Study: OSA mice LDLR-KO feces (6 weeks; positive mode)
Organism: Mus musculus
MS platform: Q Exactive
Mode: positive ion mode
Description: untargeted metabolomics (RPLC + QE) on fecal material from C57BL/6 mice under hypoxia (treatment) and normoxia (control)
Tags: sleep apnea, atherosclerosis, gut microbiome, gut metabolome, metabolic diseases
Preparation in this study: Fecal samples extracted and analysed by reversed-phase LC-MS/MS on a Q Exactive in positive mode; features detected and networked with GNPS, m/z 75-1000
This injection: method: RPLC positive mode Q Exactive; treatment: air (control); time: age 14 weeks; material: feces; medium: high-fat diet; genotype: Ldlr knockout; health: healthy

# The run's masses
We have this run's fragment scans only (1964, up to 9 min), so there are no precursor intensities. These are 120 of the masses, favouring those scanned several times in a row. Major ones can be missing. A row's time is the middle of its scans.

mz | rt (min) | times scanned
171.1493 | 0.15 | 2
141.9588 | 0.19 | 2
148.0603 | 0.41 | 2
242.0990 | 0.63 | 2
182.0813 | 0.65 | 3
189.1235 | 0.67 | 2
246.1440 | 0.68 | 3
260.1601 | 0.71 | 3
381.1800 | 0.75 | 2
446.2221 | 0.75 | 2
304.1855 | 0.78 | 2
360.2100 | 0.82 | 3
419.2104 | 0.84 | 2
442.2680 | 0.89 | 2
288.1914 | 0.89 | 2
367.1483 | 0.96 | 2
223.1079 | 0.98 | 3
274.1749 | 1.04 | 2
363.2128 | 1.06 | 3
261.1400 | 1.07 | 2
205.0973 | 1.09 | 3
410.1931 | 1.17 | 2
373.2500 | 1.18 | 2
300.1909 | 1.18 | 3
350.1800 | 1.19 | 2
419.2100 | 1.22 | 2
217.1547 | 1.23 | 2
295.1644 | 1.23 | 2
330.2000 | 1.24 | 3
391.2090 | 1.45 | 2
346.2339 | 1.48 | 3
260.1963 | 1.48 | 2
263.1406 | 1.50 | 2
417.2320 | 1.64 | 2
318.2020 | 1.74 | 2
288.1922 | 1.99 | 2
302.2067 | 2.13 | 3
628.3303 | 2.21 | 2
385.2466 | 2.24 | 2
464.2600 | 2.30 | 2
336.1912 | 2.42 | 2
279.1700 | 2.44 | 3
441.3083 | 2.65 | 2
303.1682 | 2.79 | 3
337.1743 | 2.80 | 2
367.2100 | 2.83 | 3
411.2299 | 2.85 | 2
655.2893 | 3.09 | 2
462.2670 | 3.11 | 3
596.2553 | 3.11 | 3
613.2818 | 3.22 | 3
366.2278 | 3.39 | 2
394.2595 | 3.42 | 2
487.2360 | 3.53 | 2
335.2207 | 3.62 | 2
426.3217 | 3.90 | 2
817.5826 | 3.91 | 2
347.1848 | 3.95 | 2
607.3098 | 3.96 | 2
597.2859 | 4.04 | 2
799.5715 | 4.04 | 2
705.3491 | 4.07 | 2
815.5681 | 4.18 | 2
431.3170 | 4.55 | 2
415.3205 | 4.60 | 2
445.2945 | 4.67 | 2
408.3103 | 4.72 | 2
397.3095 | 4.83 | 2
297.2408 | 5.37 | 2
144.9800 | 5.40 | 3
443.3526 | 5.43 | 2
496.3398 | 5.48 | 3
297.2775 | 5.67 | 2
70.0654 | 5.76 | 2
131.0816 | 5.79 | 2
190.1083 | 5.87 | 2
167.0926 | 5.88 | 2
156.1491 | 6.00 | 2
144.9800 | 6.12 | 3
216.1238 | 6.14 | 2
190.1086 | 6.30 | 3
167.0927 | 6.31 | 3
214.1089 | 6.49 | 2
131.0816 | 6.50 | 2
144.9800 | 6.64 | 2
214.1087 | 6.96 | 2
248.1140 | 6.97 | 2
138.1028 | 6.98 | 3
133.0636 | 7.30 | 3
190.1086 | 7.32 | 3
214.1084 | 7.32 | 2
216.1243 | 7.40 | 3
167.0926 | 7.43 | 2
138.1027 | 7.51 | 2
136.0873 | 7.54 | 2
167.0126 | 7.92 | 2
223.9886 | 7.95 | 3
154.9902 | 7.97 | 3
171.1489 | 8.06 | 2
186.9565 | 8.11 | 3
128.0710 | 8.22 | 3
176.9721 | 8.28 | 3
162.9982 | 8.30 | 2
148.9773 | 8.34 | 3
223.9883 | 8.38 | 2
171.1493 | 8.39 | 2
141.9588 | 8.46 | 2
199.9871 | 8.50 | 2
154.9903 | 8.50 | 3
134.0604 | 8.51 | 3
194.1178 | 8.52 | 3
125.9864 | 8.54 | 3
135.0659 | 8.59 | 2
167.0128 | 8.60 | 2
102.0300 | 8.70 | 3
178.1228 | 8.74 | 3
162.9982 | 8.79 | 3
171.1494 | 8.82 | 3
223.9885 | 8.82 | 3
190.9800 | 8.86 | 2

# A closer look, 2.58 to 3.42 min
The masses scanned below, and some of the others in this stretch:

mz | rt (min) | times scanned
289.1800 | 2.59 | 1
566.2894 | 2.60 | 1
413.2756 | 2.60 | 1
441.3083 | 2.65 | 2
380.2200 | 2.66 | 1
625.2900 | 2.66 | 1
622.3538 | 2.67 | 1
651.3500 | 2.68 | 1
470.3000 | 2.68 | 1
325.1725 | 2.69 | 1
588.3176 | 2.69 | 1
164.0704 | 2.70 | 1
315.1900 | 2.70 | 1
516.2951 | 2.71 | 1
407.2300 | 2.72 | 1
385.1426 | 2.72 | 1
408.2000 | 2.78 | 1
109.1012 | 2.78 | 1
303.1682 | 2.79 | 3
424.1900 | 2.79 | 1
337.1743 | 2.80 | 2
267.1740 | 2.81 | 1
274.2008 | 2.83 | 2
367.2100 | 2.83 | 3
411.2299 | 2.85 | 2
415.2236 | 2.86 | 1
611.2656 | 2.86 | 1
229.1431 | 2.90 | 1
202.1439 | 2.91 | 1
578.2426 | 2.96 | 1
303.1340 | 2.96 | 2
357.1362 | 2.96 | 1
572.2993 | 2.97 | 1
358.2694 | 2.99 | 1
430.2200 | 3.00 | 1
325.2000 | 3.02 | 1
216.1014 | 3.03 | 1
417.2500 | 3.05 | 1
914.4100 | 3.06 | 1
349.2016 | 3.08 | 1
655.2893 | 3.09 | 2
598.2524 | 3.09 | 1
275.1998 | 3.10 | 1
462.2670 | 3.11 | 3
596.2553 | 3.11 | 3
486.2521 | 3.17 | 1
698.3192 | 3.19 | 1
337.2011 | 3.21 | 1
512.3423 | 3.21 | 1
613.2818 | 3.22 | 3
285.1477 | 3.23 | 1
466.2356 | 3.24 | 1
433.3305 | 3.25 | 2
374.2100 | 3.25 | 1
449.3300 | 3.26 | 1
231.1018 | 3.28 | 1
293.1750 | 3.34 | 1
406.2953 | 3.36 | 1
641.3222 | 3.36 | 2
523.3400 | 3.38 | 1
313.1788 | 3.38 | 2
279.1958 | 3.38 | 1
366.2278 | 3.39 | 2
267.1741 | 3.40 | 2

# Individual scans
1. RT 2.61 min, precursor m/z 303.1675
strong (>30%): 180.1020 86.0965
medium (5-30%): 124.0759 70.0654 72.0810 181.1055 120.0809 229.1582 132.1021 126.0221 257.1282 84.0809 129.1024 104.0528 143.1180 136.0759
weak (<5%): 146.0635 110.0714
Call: Ion formula probably C17H23N2O3+. A better scan would help confirm this. (p = 0.65).
Annotated peaks: 257.1282 C15H17N2O2+ (C2H6O lost); 229.1582 C16H21O+ (CH2N2O2 lost); 180.1020 C10H14NO2+; 143.1180 C7H15N2O+; 136.0759 C8H10NO+; 132.1021 C6H14NO2+; 129.1024 C6H13N2O+; 124.0759 C7H10NO+; 120.0809 C8H10N+; 86.0965 C5H12N+; 84.0809 C5H10N+; 72.0810 C4H10N+; 70.0654 C4H8N+

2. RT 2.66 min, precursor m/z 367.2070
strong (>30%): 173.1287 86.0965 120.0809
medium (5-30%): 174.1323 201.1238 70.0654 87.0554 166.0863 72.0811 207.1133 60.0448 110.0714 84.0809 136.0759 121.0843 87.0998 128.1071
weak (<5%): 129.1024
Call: Small ions: 120.0809 C8H10N+, 87.0554 C3H7N2O+, 86.0965 C5H12N+, 84.0809 C5H10N+, 72.0811 C4H10N+, 70.0654 C4H8N+, 60.0448 C2H6NO+. Possible markers: 120.0809 (phenylalanine immonium), 86.0965 (leucine or isoleucine immonium).

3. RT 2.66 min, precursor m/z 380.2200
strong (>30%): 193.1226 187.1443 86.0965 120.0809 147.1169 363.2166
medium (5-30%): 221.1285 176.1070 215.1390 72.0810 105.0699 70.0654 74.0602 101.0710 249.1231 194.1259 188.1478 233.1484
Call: Likely formula C19H29N3O5 ([M+H]+, ion C19H30N3O5+). A better scan would help confirm this. (p = 0.85).
Annotated peaks: 363.2166 C19H29N3O4+•; 249.1231 C13H17N2O3+; 233.1484 C10H21N2O4+; 221.1285 C12H17N2O2+; 215.1390 C10H19N2O3+; 193.1226 C12H17O2+; 187.1443 C9H19N2O2+; 176.1070 C11H14NO+; 147.1169 C11H15+; 120.0809 C8H10N+; 105.0699 C8H9+; 101.0710 C4H9N2O+; 86.0965 C5H12N+; 74.0602 C3H8NO+; 72.0810 C4H10N+; 70.0654 C4H8N+

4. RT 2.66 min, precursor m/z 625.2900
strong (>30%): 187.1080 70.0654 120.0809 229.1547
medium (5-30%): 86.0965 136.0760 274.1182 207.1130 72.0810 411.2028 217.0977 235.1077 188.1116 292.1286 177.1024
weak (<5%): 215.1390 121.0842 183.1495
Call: Small ions: 120.0809 C8H10N+, 86.0965 C5H12N+, 72.0810 C4H10N+, 70.0654 C4H8N+. Possible markers: 120.0809 (phenylalanine immonium), 86.0965 (leucine or isoleucine immonium), 70.0654 (proline immonium).

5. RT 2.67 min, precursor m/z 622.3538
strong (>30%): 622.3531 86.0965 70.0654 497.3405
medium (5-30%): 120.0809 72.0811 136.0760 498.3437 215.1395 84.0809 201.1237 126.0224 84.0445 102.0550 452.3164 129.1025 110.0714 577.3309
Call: Small ions: 120.0809 C8H10N+, 102.0550 C4H8NO2+, 86.0965 C5H12N+, 84.0809 C5H10N+, 84.0445 C4H6NO+, 72.0811 C4H10N+, 70.0654 C4H8N+. Possible markers: 120.0809 (phenylalanine immonium), 86.0965 (leucine or isoleucine immonium), 84.0809 (lysine or pipecolate immonium).

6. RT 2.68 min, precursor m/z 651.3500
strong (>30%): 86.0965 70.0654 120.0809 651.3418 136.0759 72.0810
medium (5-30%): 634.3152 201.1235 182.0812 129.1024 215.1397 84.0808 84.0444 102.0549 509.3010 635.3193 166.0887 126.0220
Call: Small ions: 120.0809 C8H10N+, 102.0549 C4H8NO2+, 86.0965 C5H12N+, 84.0808 C5H10N+, 84.0444 C4H6NO+, 72.0810 C4H10N+, 70.0654 C4H8N+. Possible markers: 120.0809 (phenylalanine immonium), 86.0965 (leucine or isoleucine immonium), 70.0654 (proline immonium).

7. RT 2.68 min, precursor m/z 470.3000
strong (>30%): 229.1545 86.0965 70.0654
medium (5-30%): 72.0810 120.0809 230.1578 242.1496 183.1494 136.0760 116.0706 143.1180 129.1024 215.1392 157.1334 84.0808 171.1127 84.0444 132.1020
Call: Small ions: 120.0809 C8H10N+, 116.0706 C5H10NO2+, 86.0965 C5H12N+, 84.0808 C5H10N+, 84.0444 C4H6NO+, 72.0810 C4H10N+, 70.0654 C4H8N+. Possible markers: 120.0809 (phenylalanine immonium), 86.0965 (leucine or isoleucine immonium), 70.0654 (proline immonium). Candidate ion formulas, none certain: C27H40N3O4+, score 0.09.

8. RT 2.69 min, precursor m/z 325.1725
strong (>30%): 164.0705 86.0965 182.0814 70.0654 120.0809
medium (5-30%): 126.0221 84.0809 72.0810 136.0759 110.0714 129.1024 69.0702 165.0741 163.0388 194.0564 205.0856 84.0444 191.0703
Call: Small ions: 120.0809 C8H10N+, 86.0965 C5H12N+, 84.0809 C5H10N+, 84.0444 C4H6NO+, 72.0810 C4H10N+, 70.0654 C4H8N+, 69.0702 C5H9+. Possible markers: 120.0809 (phenylalanine immonium), 86.0965 (leucine or isoleucine immonium), 84.0809 (lysine or pipecolate immonium).

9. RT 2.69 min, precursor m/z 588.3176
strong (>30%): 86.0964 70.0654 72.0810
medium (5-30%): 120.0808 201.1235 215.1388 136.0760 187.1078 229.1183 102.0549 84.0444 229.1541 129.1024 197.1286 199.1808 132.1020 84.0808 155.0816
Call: Small ions: 120.0808 C8H10N+, 102.0549 C4H8NO2+, 86.0964 C5H12N+, 84.0808 C5H10N+, 84.0444 C4H6NO+, 72.0810 C4H10N+, 70.0654 C4H8N+. Possible markers: 120.0808 (phenylalanine immonium), 86.0964 (leucine or isoleucine immonium), 70.0654 (proline immonium).

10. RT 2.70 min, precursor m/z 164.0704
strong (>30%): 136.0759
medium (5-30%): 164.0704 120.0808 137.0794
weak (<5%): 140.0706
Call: Tentatively Tyrosine, NC(Cc1ccc(O)cc1)C(=O)O (C9H11NO3, [M+H-H2O]+). (p = 0.65).
Chance of each structure for C9H11NO3 [M+H-H2O]+: Tyrosine, NC(Cc1ccc(O)cc1)C(=O)O (65%); none of these (35%)
Annotated peaks: 164.0704 C9H10NO2+ precursor; 136.0759 C8H10NO+ (CO lost); 120.0808 C8H10N+ (CO2 lost)

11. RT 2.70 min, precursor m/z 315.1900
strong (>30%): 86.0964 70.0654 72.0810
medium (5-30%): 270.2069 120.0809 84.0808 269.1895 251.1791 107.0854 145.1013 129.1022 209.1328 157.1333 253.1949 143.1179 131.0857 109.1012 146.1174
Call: Ion formula probably C15H27N2O5+. Another ion of the same compound would help confirm this. (p = 0.81).
Annotated peaks: 157.1333 C8H17N2O+; 146.1174 C7H16NO2+; 145.1013 C11H13+; 143.1179 C7H15N2O+; 131.0857 C10H11+; 129.1022 C6H13N2O+; 120.0809 C8H10N+; 109.1012 C8H13+; 107.0854 C8H11+; 86.0964 C5H12N+; 84.0808 C5H10N+; 72.0810 C4H10N+; 70.0654 C4H8N+

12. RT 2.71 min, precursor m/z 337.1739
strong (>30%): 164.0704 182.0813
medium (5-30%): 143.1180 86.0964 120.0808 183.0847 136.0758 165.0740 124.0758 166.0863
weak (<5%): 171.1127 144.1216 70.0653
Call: Small ions: 120.0808 C8H10N+, 86.0964 C5H12N+. Possible markers: 120.0808 (phenylalanine immonium), 86.0964 (leucine or isoleucine immonium).

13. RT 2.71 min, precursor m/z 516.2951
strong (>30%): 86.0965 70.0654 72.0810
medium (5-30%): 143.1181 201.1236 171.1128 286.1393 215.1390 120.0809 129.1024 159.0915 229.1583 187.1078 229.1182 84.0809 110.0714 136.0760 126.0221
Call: Small ions: 159.0915 C10H11N2+, 120.0809 C8H10N+, 86.0965 C5H12N+, 84.0809 C5H10N+, 72.0810 C4H10N+, 70.0654 C4H8N+. Possible markers: 86.0965 (leucine or isoleucine immonium), 70.0654 (proline immonium).

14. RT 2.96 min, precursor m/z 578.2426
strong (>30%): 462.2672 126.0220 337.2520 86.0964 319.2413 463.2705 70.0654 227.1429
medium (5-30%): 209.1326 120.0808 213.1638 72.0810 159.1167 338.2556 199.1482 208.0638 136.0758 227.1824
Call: Tentatively 3-Sulfocholyltaurine, CC(CCC(=O)NCCS(=O)(=O)O)C1CCC2C3C(O)CC4CC(OS(=O)(=O)O)CCC4(C)C3CC(O)C12C or a related isomer (C26H45NO10S2, [M+H-H2O]+). (p = 0.52). Likely class: Steroids and steroid derivatives.
Chance of each structure: 3-Sulfocholyltaurine, CC(CCC(=O)NCCS(=O)(=O)O)C1CCC2C3C(O)CC4CC(OS(=O)(=O)O)CCC4(C)C3CC(O)C12C as [M+H-H2O]+ (20%); CC(CCC(=O)NCCS(=O)(=O)O)C1CCC2C3C(OS(=O)(=O)O)CC4CC(O)CCC4(C)C3CC(O)C12C as [M+H-H2O]+ (7%); CC(CCC(=O)NCCS(=O)(=O)O)C1CCC2C3C(O)C=C4CC(OS(=O)(=O)O)CCC4(C)C3CCC12C as [M+H]+ (6%); none of these (67%)
Annotated peaks: 337.2520 C24H33O+; 319.2413 C24H31+; 227.1824 C14H27S+; 227.1429 C16H19O+; 213.1638 C16H21+; 209.1326 C16H17+; 208.0638 C7H14NO4S+; 199.1482 C15H19+; 159.1167 C12H15+; 136.0758 C8H10NO+; 126.0220 C2H8NO3S+; 120.0808 C8H10N+; 86.0964 C5H12N+; 72.0810 C4H10N+; 70.0654 C4H8N+

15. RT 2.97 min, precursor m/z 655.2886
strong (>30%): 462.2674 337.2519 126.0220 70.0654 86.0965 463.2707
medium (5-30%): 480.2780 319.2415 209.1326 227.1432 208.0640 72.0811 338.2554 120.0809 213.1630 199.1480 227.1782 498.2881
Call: Likely formula C28H47NO11S2 ([M+NH4]+, ion C28H51N2O11S2+). (p = 0.74).
Annotated peaks: 227.1782 C17H23+; 227.1432 C16H19O+; 213.1630 C16H21+; 208.0640 C7H14NO4S+; 199.1480 C15H19+; 126.0220 C2H8NO3S+; 120.0809 C8H10N+; 86.0965 C5H12N+; 72.0811 C4H10N+; 70.0654 C4H8N+

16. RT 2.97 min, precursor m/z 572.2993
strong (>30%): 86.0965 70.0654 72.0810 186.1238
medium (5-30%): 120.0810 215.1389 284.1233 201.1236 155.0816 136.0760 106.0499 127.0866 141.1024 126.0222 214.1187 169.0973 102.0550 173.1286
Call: Small ions: 120.0810 C8H10N+, 106.0499 C3H8NO3+, 102.0550 C4H8NO2+, 86.0965 C5H12N+, 72.0810 C4H10N+, 70.0654 C4H8N+. Possible markers: 86.0965 (leucine or isoleucine immonium), 70.0654 (proline immonium).

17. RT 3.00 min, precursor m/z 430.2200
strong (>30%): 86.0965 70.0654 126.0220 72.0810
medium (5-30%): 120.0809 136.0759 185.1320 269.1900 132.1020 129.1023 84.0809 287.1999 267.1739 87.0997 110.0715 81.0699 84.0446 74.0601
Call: Small ions: 120.0809 C8H10N+, 86.0965 C5H12N+, 84.0809 C5H10N+, 84.0446 C4H6NO+, 81.0699 C6H9+, 74.0601 C3H8NO+, 72.0810 C4H10N+, 70.0654 C4H8N+. Possible markers: 120.0809 (phenylalanine immonium), 86.0965 (leucine or isoleucine immonium), 70.0654 (proline immonium).

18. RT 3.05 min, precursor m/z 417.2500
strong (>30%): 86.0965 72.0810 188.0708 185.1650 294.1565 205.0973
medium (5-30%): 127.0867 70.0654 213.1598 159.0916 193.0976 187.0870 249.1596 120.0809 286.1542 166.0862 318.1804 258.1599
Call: Tentatively CCC(C)C(N)C(=O)NC(C(=O)NC(Cc1c[nH]c2ccccc12)C(=O)O)C(C)C or a related isomer (C22H32N4O4, [M+H]+). (p = 0.52).
Chance of each structure for C22H32N4O4 [M+H]+: CCC(C)C(N)C(=O)NC(C(=O)NC(Cc1c[nH]c2ccccc12)C(=O)O)C(C)C (14%); CCC(C)C(NC(=O)C(N)C(C)C)C(=O)NC(Cc1c[nH]c2ccccc12)C(=O)O (8%); CC(C)CC(N)C(=O)NC(C(=O)NC(Cc1c[nH]c2ccccc12)C(=O)O)C(C)C (8%); none of these (70%)
Annotated peaks: 318.1804 C17H24N3O3+ (C5H9NO lost); 294.1565 C15H22N2O4+•; 286.1542 C16H20N3O2+; 258.1599 C15H20N3O+; 249.1596 C14H21N2O2+; 213.1598 C11H21N2O2+; 205.0973 C11H13N2O2+; 193.0976 C10H13N2O2+; 188.0708 C11H10NO2+; 187.0870 C11H11N2O+; 185.1650 C10H21N2O+; 166.0862 C9H12NO2+; 159.0916 C10H11N2+; 127.0867 C6H11N2O+; 120.0809 C8H10N+; 86.0965 C5H12N+; 72.0810 C4H10N+; 70.0654 C4H8N+

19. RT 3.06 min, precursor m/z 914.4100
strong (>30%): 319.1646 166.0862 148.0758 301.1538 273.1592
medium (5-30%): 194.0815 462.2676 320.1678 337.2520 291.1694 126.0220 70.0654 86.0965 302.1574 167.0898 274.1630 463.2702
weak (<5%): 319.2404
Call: Small ions: 86.0965 C5H12N+, 70.0654 C4H8N+.

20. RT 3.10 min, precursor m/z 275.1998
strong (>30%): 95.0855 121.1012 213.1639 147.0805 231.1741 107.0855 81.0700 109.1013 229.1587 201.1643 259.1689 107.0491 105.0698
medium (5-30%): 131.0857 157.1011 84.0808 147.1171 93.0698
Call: Neutral losses: C2H6O to 229.1587. Small ions: 157.1011 C12H13+, 147.1171 C11H15+, 131.0857 C10H11+, 121.1012 C9H13+, 109.1013 C8H13+, 107.0855 C8H11+, 105.0698 C8H9+, 95.0855 C7H11+, 93.0698 C7H9+, 84.0808 C5H10N+, 81.0700 C6H9+. Possible markers: 84.0808 (lysine or pipecolate immonium).

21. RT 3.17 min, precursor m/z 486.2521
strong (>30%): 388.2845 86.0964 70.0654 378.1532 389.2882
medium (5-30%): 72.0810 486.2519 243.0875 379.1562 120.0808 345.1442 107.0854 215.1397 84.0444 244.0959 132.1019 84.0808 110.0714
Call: Small ions: 120.0808 C8H10N+, 107.0854 C8H11+, 86.0964 C5H12N+, 84.0808 C5H10N+, 84.0444 C4H6NO+, 72.0810 C4H10N+, 70.0654 C4H8N+. Possible markers: 120.0808 (phenylalanine immonium), 86.0964 (leucine or isoleucine immonium), 70.0654 (proline immonium).

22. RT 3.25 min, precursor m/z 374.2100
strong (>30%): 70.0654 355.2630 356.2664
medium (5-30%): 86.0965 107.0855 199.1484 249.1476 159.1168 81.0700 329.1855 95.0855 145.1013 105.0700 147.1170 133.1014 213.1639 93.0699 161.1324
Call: Ion formula probably C20H28N3O4+. A better scan would help confirm this. (p = 0.62).
Annotated peaks: 329.1855 C19H25N2O3+ (CH3NO lost); 249.1476 C15H21O3+; 213.1639 C16H21+; 199.1484 C15H19+; 161.1324 C12H17+; 159.1168 C12H15+; 147.1170 C11H15+; 145.1013 C11H13+; 133.1014 C10H13+; 107.0855 C8H11+; 105.0700 C8H9+; 95.0855 C7H11+; 93.0699 C7H9+; 86.0965 C5H12N+; 81.0700 C6H9+; 70.0654 C4H8N+

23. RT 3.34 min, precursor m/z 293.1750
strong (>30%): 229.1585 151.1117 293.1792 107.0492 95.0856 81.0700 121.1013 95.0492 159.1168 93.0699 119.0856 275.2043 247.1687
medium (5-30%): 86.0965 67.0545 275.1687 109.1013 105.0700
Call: Neutral losses: CH2O2 to 247.1687, CH2O2 + H2O to 229.1585. Small ions: 159.1168 C12H15+, 121.1013 C9H13+, 119.0856 C9H11+, 109.1013 C8H13+, 105.0700 C8H9+, 95.0856 C7H11+, 93.0699 C7H9+, 86.0965 C5H12N+, 81.0700 C6H9+, 67.0545 C5H7+. Possible markers: 86.0965 (leucine or isoleucine immonium).

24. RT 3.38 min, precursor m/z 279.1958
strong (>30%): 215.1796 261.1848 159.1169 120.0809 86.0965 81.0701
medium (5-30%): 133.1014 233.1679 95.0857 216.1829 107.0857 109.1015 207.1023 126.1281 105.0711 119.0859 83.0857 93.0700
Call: Neutral losses: H2O to 261.1848, CH2O2 + H2O to 215.1796. Small ions: 159.1169 C12H15+, 133.1014 C10H13+, 126.1281 C8H16N+, 119.0859 C9H11+, 109.1015 C8H13+, 107.0857 C8H11+, 105.0711 C8H9+, 95.0857 C7H11+, 93.0700 C7H9+, 86.0965 C5H12N+, 83.0857 C6H11+, 81.0701 C6H9+. Possible markers: 86.0965 (leucine or isoleucine immonium).

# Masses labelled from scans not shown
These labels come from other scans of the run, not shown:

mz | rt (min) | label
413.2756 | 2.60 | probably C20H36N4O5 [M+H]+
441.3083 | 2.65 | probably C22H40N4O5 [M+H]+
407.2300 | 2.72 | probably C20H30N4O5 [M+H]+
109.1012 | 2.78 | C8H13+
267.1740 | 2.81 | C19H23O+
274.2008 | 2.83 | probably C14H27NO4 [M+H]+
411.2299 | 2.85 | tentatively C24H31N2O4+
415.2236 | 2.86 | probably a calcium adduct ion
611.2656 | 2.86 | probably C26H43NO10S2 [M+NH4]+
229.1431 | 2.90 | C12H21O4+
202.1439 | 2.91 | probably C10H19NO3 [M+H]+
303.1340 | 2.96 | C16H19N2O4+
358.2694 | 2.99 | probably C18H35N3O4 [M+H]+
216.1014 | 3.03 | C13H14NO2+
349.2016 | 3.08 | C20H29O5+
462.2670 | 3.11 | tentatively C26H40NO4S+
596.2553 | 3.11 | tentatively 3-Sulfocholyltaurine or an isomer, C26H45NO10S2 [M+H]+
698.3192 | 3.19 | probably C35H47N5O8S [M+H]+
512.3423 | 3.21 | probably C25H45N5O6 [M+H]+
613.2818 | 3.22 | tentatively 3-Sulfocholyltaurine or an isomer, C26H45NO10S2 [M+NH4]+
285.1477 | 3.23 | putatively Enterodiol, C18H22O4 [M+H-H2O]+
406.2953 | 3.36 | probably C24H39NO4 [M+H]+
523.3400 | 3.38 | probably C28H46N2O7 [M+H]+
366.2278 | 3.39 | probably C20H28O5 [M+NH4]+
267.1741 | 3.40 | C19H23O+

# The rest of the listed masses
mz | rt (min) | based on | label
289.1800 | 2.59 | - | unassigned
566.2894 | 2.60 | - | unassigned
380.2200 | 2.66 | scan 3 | probably C19H29N3O5 [M+H]+
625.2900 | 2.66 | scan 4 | unassigned
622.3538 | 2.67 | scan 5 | unassigned
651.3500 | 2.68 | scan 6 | unassigned
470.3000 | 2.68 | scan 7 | unassigned
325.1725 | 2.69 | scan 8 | unassigned
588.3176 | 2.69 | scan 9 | unassigned
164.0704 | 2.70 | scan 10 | tentatively Tyrosine, C9H11NO3 [M+H-H2O]+
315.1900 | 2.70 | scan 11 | tentatively C15H27N2O5+
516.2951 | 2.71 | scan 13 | unassigned
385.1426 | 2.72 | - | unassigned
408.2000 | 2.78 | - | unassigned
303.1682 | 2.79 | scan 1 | tentatively C17H23N2O3+
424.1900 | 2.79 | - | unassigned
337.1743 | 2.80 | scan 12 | unassigned
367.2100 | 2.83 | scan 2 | unassigned
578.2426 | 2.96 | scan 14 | tentatively 3-Sulfocholyltaurine or an isomer, C26H45NO10S2 [M+H-H2O]+
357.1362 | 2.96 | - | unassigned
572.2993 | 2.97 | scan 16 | unassigned
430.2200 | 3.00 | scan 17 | unassigned
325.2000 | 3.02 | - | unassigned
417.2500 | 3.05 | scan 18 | tentatively CCC(C)C(N)C(=O)NC(C(=O)NC(Cc1c[nH]c2ccccc12)C(=O)O)C(C)C or an isomer, C22H32N4O4 [M+H]+
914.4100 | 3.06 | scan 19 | unassigned
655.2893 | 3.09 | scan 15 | probably C28H47NO11S2 [M+NH4]+
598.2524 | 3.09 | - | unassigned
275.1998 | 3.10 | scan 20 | unassigned
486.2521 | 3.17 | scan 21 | unassigned
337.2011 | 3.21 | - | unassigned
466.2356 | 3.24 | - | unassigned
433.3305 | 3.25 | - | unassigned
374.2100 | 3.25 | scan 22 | tentatively C20H28N3O4+
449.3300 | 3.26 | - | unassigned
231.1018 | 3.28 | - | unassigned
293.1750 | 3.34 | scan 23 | unassigned
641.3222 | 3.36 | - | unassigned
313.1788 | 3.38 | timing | probably [M+H-2H2O]+ of the molecule that gives 366.2278 (C20H28O5)
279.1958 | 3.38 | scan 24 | unassigned

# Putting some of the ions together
- At 3.39 min, 2 masses probably come from one molecule, C20H28O5: 366.2278 [M+NH4]+ and 313.1788 [M+H-2H2O]+.